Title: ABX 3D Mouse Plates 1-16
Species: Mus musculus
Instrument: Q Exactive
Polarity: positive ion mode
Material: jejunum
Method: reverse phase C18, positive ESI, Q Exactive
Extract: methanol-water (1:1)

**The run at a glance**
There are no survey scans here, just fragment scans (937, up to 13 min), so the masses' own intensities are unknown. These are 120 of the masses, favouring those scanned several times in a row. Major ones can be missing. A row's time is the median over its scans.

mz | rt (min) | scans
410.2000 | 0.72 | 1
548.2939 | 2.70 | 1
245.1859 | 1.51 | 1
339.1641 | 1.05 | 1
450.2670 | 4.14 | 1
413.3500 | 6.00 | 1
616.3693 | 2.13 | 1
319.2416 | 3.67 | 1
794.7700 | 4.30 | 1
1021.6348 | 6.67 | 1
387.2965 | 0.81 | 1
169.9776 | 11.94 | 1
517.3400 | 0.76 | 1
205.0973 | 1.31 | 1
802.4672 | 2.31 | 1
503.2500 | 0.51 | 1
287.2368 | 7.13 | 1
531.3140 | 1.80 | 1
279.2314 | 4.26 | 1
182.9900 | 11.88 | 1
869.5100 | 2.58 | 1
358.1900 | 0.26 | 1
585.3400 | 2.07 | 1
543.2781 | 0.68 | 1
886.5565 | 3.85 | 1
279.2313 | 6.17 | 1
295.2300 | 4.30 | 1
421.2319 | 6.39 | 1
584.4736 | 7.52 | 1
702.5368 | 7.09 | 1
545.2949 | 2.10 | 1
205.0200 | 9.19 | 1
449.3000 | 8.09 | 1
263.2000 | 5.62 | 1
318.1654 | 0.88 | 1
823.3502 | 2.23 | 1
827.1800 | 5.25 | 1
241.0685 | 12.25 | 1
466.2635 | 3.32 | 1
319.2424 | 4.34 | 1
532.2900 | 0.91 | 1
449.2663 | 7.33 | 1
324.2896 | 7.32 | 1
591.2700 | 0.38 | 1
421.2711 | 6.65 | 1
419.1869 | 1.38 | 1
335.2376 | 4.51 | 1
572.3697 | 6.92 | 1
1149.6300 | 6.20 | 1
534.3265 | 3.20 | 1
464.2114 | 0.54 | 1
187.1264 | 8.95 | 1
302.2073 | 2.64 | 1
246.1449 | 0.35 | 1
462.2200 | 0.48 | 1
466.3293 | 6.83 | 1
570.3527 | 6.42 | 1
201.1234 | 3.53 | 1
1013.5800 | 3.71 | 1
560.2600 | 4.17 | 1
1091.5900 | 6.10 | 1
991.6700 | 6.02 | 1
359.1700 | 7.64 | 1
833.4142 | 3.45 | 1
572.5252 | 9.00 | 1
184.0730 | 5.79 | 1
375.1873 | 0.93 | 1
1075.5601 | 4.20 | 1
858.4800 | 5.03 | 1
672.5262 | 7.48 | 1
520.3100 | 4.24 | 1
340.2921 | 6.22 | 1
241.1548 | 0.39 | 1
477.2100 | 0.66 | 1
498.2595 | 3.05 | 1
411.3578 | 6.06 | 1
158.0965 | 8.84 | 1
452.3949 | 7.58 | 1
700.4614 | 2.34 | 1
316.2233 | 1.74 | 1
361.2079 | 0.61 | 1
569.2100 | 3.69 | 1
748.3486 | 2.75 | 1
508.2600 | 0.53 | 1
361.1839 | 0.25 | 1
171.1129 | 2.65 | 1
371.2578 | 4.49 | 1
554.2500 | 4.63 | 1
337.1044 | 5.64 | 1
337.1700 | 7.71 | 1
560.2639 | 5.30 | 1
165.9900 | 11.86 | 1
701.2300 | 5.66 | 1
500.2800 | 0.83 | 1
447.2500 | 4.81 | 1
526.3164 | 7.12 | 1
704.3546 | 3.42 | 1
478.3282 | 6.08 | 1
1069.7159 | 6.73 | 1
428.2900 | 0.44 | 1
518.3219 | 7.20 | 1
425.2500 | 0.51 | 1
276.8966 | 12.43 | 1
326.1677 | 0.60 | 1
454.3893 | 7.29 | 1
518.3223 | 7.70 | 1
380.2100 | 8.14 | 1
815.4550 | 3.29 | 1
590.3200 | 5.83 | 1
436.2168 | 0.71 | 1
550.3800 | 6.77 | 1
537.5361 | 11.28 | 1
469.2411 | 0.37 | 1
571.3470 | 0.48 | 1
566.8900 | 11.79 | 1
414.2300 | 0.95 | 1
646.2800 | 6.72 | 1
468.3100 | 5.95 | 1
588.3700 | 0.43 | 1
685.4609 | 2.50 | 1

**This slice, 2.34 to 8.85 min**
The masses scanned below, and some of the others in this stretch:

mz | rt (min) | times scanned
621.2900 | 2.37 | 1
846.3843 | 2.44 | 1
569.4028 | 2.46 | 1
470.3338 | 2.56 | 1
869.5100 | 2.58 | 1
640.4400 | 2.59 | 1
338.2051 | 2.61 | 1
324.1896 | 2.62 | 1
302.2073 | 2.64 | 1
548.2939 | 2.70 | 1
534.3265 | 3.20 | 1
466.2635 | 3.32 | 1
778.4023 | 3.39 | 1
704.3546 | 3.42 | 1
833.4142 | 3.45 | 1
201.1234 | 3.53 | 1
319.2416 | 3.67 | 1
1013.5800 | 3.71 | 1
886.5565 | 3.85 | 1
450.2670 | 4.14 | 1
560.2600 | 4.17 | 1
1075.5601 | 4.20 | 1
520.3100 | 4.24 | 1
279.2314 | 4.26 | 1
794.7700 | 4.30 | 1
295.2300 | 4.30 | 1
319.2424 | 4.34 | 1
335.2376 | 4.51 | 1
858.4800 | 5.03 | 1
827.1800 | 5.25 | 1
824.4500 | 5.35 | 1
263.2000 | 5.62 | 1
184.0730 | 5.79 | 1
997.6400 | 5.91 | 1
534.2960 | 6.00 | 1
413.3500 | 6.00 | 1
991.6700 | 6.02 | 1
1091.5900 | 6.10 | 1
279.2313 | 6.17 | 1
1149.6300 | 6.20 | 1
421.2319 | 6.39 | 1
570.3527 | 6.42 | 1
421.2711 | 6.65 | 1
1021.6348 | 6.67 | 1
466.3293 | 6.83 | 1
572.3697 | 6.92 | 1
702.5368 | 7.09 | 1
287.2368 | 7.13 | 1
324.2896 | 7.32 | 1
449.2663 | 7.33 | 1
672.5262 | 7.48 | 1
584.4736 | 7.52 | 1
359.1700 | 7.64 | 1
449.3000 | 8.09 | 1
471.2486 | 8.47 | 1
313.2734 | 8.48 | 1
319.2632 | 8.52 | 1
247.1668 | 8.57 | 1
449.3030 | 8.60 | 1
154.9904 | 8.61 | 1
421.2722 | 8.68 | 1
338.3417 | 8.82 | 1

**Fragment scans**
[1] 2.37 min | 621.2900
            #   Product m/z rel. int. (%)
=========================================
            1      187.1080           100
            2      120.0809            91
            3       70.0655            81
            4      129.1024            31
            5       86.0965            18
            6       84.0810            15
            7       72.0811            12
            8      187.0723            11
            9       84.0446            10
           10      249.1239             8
Ion C28H41N6O10+, likely [M+H]+ of C28H40N6O10; structure open. (p = 0.96).
Peaks: 70.0655 = C4H8N+ | 72.0811 = C4H10N+ | 84.0446 = C4H6NO+ | 84.0810 = C5H10N+ | 86.0965 = C5H12N+ | 120.0809 = C8H10N+ | 187.1080 = C8H15N2O3+ | 249.1239 = C13H17N2O3+

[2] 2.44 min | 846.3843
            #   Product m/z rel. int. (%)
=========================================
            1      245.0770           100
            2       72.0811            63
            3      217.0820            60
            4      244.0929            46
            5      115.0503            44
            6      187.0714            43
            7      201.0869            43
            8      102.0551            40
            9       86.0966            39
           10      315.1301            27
The ion is C34H56N9O16+. (p = 0.94). Likely class: Polypeptides.
Peaks: 72.0811 = C4H10N+ | 86.0966 = C5H12N+ | 102.0551 = C4H8NO2+ | 115.0503 = C4H7N2O2+ | 187.0714 = C7H11N2O4+ | 201.0869 = C8H13N2O4+ | 217.0820 = C8H13N2O5+ | 244.0929 = C9H14N3O5+ | 245.0770 = C9H13N2O6+

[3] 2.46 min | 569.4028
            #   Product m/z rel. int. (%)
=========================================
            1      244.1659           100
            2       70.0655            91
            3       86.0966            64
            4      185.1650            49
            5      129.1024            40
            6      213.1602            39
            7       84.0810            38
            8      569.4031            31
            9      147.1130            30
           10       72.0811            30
Ion C28H53N6O6+, likely [M+H]+ of C28H52N6O6; structure open. (p = 0.99). Likely class: Polypeptides.
Peaks: 70.0655 = C4H8N+ | 72.0811 = C4H10N+ | 84.0810 = C5H10N+ | 86.0966 = C5H12N+ | 147.1130 = C6H15N2O2+ | 185.1650 = C10H21N2O+ | 213.1602 = C11H21N2O2+ | 244.1659 = C11H22N3O3+ | 569.4031 = C28H53N6O6+ precursor

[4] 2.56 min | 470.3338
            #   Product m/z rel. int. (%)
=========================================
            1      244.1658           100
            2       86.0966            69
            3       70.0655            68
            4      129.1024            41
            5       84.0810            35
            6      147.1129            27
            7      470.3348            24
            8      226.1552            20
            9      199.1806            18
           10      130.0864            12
The ion is C23H44N5O5+. (p = 1.00). Likely class: Polypeptides.
Peaks: 70.0655 = C4H8N+ | 84.0810 = C5H10N+ | 86.0966 = C5H12N+ | 130.0864 = C6H12NO2+ | 147.1129 = C6H15N2O2+ | 199.1806 = C11H23N2O+ | 226.1552 = C11H20N3O2+ | 244.1658 = C11H22N3O3+ | 470.3348 = C23H44N5O5+ precursor

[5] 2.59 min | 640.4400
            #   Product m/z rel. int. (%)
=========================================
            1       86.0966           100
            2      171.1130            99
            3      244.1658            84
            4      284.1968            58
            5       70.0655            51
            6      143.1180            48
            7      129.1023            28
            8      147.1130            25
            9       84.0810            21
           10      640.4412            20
Ion C31H58N7O7+, likely [M+H]+ of C31H57N7O7; structure open. (p = 0.98).
Peaks: 70.0655 = C4H8N+ | 84.0810 = C5H10N+ | 86.0966 = C5H12N+ | 143.1180 = C7H15N2O+ | 147.1130 = C6H15N2O2+ | 171.1130 = C8H15N2O2+ | 244.1658 = C11H22N3O3+ | 284.1968 = C14H26N3O3+ | 640.4412 = C31H58N7O7+ precursor

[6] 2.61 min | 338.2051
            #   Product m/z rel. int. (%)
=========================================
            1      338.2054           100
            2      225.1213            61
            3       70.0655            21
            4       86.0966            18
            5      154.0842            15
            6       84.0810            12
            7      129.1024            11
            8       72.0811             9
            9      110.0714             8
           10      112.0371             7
Ion C15H29N3NaO4+, likely [M+Na]+ of C15H29N3O4; structure open. (p = 0.98).
Peaks: 70.0655 = C4H8N+ | 72.0811 = C4H10N+ | 84.0810 = C5H10N+ | 86.0966 = C5H12N+ | 110.0714 = C5H8N3+ | 112.0371 = C3H7NNaO2+ | 154.0842 = C6H13NNaO2+ | 225.1213 = C9H18N2NaO3+ | 338.2054 = C15H29N3NaO4+ precursor

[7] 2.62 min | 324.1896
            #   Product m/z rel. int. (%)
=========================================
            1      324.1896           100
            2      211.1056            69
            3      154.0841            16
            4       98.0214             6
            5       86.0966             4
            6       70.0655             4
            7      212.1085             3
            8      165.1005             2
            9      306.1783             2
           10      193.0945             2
Ion C14H27N3NaO4+, likely [M+Na]+ of C14H27N3O4; structure open. (p = 0.98).
Peaks: 70.0655 = C4H8N+ | 86.0966 = C5H12N+ | 98.0214 = C2H5NNaO2+ | 154.0841 = C6H13NNaO2+ | 211.1056 = C8H16N2NaO3+ | 324.1896 = C14H27N3NaO4+ precursor

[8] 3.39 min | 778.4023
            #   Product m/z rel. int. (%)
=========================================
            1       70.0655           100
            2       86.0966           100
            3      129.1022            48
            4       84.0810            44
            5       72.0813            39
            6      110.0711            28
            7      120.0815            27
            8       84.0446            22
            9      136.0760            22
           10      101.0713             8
By mass alone: 136.0760 C8H10NO+, 120.0815 C8H10N+, 110.0711 C5H8N3+, 101.0713 C4H9N2O+, 86.0966 C5H12N+, 84.0810 C5H10N+, 84.0446 C4H6NO+, 72.0813 C4H10N+, 70.0655 C4H8N+.

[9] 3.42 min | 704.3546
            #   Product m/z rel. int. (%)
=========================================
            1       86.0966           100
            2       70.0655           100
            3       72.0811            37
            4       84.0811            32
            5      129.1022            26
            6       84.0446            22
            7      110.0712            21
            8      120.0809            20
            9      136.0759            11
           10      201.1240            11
Tentative formulas, best first: C39H50N3O9+, score 0.09. By mass alone: 136.0759 C8H10NO+, 120.0809 C8H10N+, 110.0712 C5H8N3+, 86.0966 C5H12N+, 84.0811 C5H10N+, 84.0446 C4H6NO+, 72.0811 C4H10N+, 70.0655 C4H8N+.

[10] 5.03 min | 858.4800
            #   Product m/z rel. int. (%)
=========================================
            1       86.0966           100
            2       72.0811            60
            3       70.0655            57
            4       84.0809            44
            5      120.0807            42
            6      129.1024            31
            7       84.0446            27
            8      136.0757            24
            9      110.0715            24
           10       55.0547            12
By mass alone: 136.0757 C8H10NO+, 120.0807 C8H10N+, 110.0715 C5H8N3+, 86.0966 C5H12N+, 84.0809 C5H10N+, 84.0446 C4H6NO+, 72.0811 C4H10N+, 70.0655 C4H8N+, 55.0547 C4H7+.

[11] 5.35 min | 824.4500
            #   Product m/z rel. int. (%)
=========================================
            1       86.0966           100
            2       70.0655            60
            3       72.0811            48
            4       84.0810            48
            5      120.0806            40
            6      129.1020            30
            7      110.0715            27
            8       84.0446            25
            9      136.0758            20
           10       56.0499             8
By mass alone: 136.0758 C8H10NO+, 120.0806 C8H10N+, 110.0715 C5H8N3+, 86.0966 C5H12N+, 84.0810 C5H10N+, 84.0446 C4H6NO+, 72.0811 C4H10N+, 70.0655 C4H8N+, 56.0499 C3H6N+.

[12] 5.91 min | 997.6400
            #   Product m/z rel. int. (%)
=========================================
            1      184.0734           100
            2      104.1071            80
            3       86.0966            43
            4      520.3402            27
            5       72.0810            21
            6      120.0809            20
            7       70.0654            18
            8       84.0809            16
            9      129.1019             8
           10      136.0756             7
By mass alone: 136.0756 C8H10NO+, 120.0809 C8H10N+, 104.1071 C5H14NO+, 86.0966 C5H12N+, 84.0809 C5H10N+, 72.0810 C4H10N+, 70.0654 C4H8N+.

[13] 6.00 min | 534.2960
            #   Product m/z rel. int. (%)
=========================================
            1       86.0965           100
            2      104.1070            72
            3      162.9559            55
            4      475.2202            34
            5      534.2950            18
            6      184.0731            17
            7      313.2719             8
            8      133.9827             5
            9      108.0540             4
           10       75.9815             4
Tentatively the lipid LPC 16:0 (C24H50NO7P, [M+K]+). (p = 0.63).
Peaks: 86.0965 = C5H12N+ | 104.1070 = C5H14NO+ | 162.9559 = C2H5KO4P+ | 534.2950 = C24H50KNO7P+ precursor

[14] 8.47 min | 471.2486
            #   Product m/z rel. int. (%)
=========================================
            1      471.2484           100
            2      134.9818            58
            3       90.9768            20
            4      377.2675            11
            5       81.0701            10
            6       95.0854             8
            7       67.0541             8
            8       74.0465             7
Ion C22H41NaO7P+, likely [M+Na]+ of C22H41O7P; structure open. (p = 0.89). Likely class: Glycerophospholipids. This scan alone may not settle the call.
Candidates for C22H41O7P [M+Na]+, with the chance of each: CCCCCC=CCC=CCCCCCCCC(=O)OCC(O)COP(=O)(O)OC, p=0.37 | CCCCCC=CCC=CCCCCCCCC(=O)OC(CO)COP(=O)(O)OC (in silico), p=0.04 | other, p=0.59
Peaks: 67.0541 = C5H7+ | 81.0701 = C6H9+ | 95.0854 = C7H11+ | 134.9818 = CH5NaO4P+ | 377.2675 = C21H38NaO4+ | 471.2484 = C22H41NaO7P+ precursor

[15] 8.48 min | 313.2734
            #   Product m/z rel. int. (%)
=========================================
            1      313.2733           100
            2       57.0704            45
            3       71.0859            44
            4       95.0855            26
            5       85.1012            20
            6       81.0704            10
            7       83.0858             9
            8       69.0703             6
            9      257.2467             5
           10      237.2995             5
Probably MG 16:0, C19H38O4, as [M+H-H2O]+. (p = 0.82).
Peaks: 57.0704 = C4H9+ | 69.0703 = C5H9+ | 71.0859 = C5H11+ | 81.0704 = C6H9+ | 83.0858 = C6H11+ | 85.1012 = C6H13+ | 95.0855 = C7H11+ | 257.2467 = C16H33O2+ | 313.2733 = C19H37O3+ precursor

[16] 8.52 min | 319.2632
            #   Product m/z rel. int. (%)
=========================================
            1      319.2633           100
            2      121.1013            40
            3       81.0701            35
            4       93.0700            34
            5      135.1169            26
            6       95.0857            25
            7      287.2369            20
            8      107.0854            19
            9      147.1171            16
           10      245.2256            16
Tentatively the lipid FA 20:3;O methyl ester (C21H36O3, [M+H-H2O]+). (p = 0.73).
Peaks: 81.0701 = C6H9+ | 93.0700 = C7H9+ | 95.0857 = C7H11+ | 107.0854 = C8H11+ | 121.1013 = C9H13+ | 135.1169 = C10H15+ | 147.1171 = C11H15+ | 287.2369 = C20H31O+ | 319.2633 = C21H35O2+ precursor

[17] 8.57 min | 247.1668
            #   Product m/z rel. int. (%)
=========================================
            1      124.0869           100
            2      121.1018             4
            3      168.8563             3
Tentative composition C12H19N6+. This scan alone may not settle the call. (p = 0.84).
Peaks: 124.0869 = C6H10N3+

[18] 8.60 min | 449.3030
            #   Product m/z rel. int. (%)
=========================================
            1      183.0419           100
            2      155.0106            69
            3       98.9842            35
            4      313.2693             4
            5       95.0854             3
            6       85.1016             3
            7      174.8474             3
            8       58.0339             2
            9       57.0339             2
Tentative composition C23H46O6P+. This scan alone may not settle the call. (p = 0.70).
Peaks: 98.9842 = H4O4P+ | 155.0106 = C3H8O5P+ | 183.0419 = C5H12O5P+

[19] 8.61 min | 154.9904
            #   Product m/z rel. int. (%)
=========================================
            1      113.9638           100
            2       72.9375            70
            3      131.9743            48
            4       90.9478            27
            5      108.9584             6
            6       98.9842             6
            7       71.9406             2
Reads as inorganic or metal-containing ion. (p = 0.80)

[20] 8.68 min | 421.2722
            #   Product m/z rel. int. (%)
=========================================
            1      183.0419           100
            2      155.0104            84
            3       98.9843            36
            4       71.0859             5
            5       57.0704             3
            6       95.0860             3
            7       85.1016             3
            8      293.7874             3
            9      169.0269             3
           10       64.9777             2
Tentative composition C21H42O6P+. (p = 0.58).
Peaks: 71.0859 = C5H11+ | 98.9843 = H4O4P+ | 155.0104 = C3H8O5P+ | 183.0419 = C5H12O5P+

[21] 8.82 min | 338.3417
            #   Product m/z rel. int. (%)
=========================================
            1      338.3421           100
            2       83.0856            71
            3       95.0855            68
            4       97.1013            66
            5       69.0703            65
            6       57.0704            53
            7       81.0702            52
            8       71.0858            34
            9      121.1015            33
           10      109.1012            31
Ion C22H44NO+, likely [M+H]+ of C22H43NO; structure open. (p = 0.92). Likely class: Fatty Acyls.
Peaks: 57.0704 = C4H9+ | 69.0703 = C5H9+ | 71.0858 = C5H11+ | 81.0702 = C6H9+ | 83.0856 = C6H11+ | 95.0855 = C7H11+ | 97.1013 = C7H13+ | 109.1012 = C8H13+ | 121.1015 = C9H13+ | 338.3421 = C22H44NO+ precursor

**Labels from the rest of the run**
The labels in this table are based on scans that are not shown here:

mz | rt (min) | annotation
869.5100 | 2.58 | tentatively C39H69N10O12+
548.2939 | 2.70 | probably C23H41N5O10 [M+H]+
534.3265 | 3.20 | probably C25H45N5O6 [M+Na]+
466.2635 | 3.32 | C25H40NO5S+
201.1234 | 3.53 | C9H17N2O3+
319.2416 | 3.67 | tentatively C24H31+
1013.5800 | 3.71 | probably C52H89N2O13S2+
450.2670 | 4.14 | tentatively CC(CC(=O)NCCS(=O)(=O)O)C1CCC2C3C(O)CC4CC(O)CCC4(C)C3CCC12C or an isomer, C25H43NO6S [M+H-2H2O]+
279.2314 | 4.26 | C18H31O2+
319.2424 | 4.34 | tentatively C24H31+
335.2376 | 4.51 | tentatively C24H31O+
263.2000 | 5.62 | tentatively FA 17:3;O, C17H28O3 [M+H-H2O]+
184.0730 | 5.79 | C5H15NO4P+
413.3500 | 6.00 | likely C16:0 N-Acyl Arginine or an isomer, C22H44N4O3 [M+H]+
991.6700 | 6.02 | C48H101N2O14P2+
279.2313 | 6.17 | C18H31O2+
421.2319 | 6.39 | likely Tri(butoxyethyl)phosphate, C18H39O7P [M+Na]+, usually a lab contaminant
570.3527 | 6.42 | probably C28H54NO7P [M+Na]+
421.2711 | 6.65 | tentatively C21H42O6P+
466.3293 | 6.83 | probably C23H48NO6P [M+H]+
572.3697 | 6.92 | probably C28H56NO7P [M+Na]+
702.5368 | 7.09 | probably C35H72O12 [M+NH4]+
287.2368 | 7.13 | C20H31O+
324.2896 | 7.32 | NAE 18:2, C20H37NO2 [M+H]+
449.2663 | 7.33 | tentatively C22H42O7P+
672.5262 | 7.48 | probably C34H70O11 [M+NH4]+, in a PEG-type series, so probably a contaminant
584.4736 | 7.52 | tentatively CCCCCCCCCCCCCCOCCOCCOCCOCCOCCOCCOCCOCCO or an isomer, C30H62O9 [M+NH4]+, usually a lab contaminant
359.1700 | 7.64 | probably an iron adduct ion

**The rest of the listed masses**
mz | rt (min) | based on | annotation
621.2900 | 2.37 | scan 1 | probably C28H40N6O10 [M+H]+
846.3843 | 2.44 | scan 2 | C34H56N9O16+
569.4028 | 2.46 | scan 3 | probably C28H52N6O6 [M+H]+
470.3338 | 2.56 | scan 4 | C23H44N5O5+
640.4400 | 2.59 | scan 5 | probably C31H57N7O7 [M+H]+
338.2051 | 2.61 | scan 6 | probably C15H29N3O4 [M+Na]+
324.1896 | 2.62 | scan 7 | probably C14H27N3O4 [M+Na]+
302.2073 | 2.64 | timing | probably [M+H]+ of the molecule that gives 324.1896 (C14H27N3O4)
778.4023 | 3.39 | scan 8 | unknown
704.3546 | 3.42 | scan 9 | unknown
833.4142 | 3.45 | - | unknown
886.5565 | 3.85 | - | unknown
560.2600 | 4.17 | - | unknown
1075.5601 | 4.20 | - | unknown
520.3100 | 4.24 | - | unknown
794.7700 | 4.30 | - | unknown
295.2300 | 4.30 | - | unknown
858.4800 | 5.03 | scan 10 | unknown
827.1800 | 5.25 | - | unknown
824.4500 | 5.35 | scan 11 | unknown
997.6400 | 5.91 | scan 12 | unknown
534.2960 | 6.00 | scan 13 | tentatively LPC 16:0, C24H50NO7P [M+K]+
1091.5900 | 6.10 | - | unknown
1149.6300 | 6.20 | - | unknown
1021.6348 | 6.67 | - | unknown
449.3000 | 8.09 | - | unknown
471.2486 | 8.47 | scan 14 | probably C22H41O7P [M+Na]+
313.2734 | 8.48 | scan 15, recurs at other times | likely MG 16:0, C19H38O4 [M+H-H2O]+ (perhaps background, or a peak's tail)
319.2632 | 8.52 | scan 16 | tentatively FA 20:3;O methyl ester, C21H36O3 [M+H-H2O]+
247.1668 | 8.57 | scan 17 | tentatively C12H19N6+
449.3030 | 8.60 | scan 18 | tentatively C23H46O6P+
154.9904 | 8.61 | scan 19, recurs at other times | probably an inorganic or metal-containing ion (perhaps background, or a peak's tail)
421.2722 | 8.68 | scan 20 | tentatively C21H42O6P+
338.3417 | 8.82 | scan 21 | probably C22H43NO [M+H]+

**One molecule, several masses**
- At 2.62 min, 2 masses probably come from one molecule, C14H27N3O4: 324.1896 [M+Na]+ and 302.2073 [M+H]+.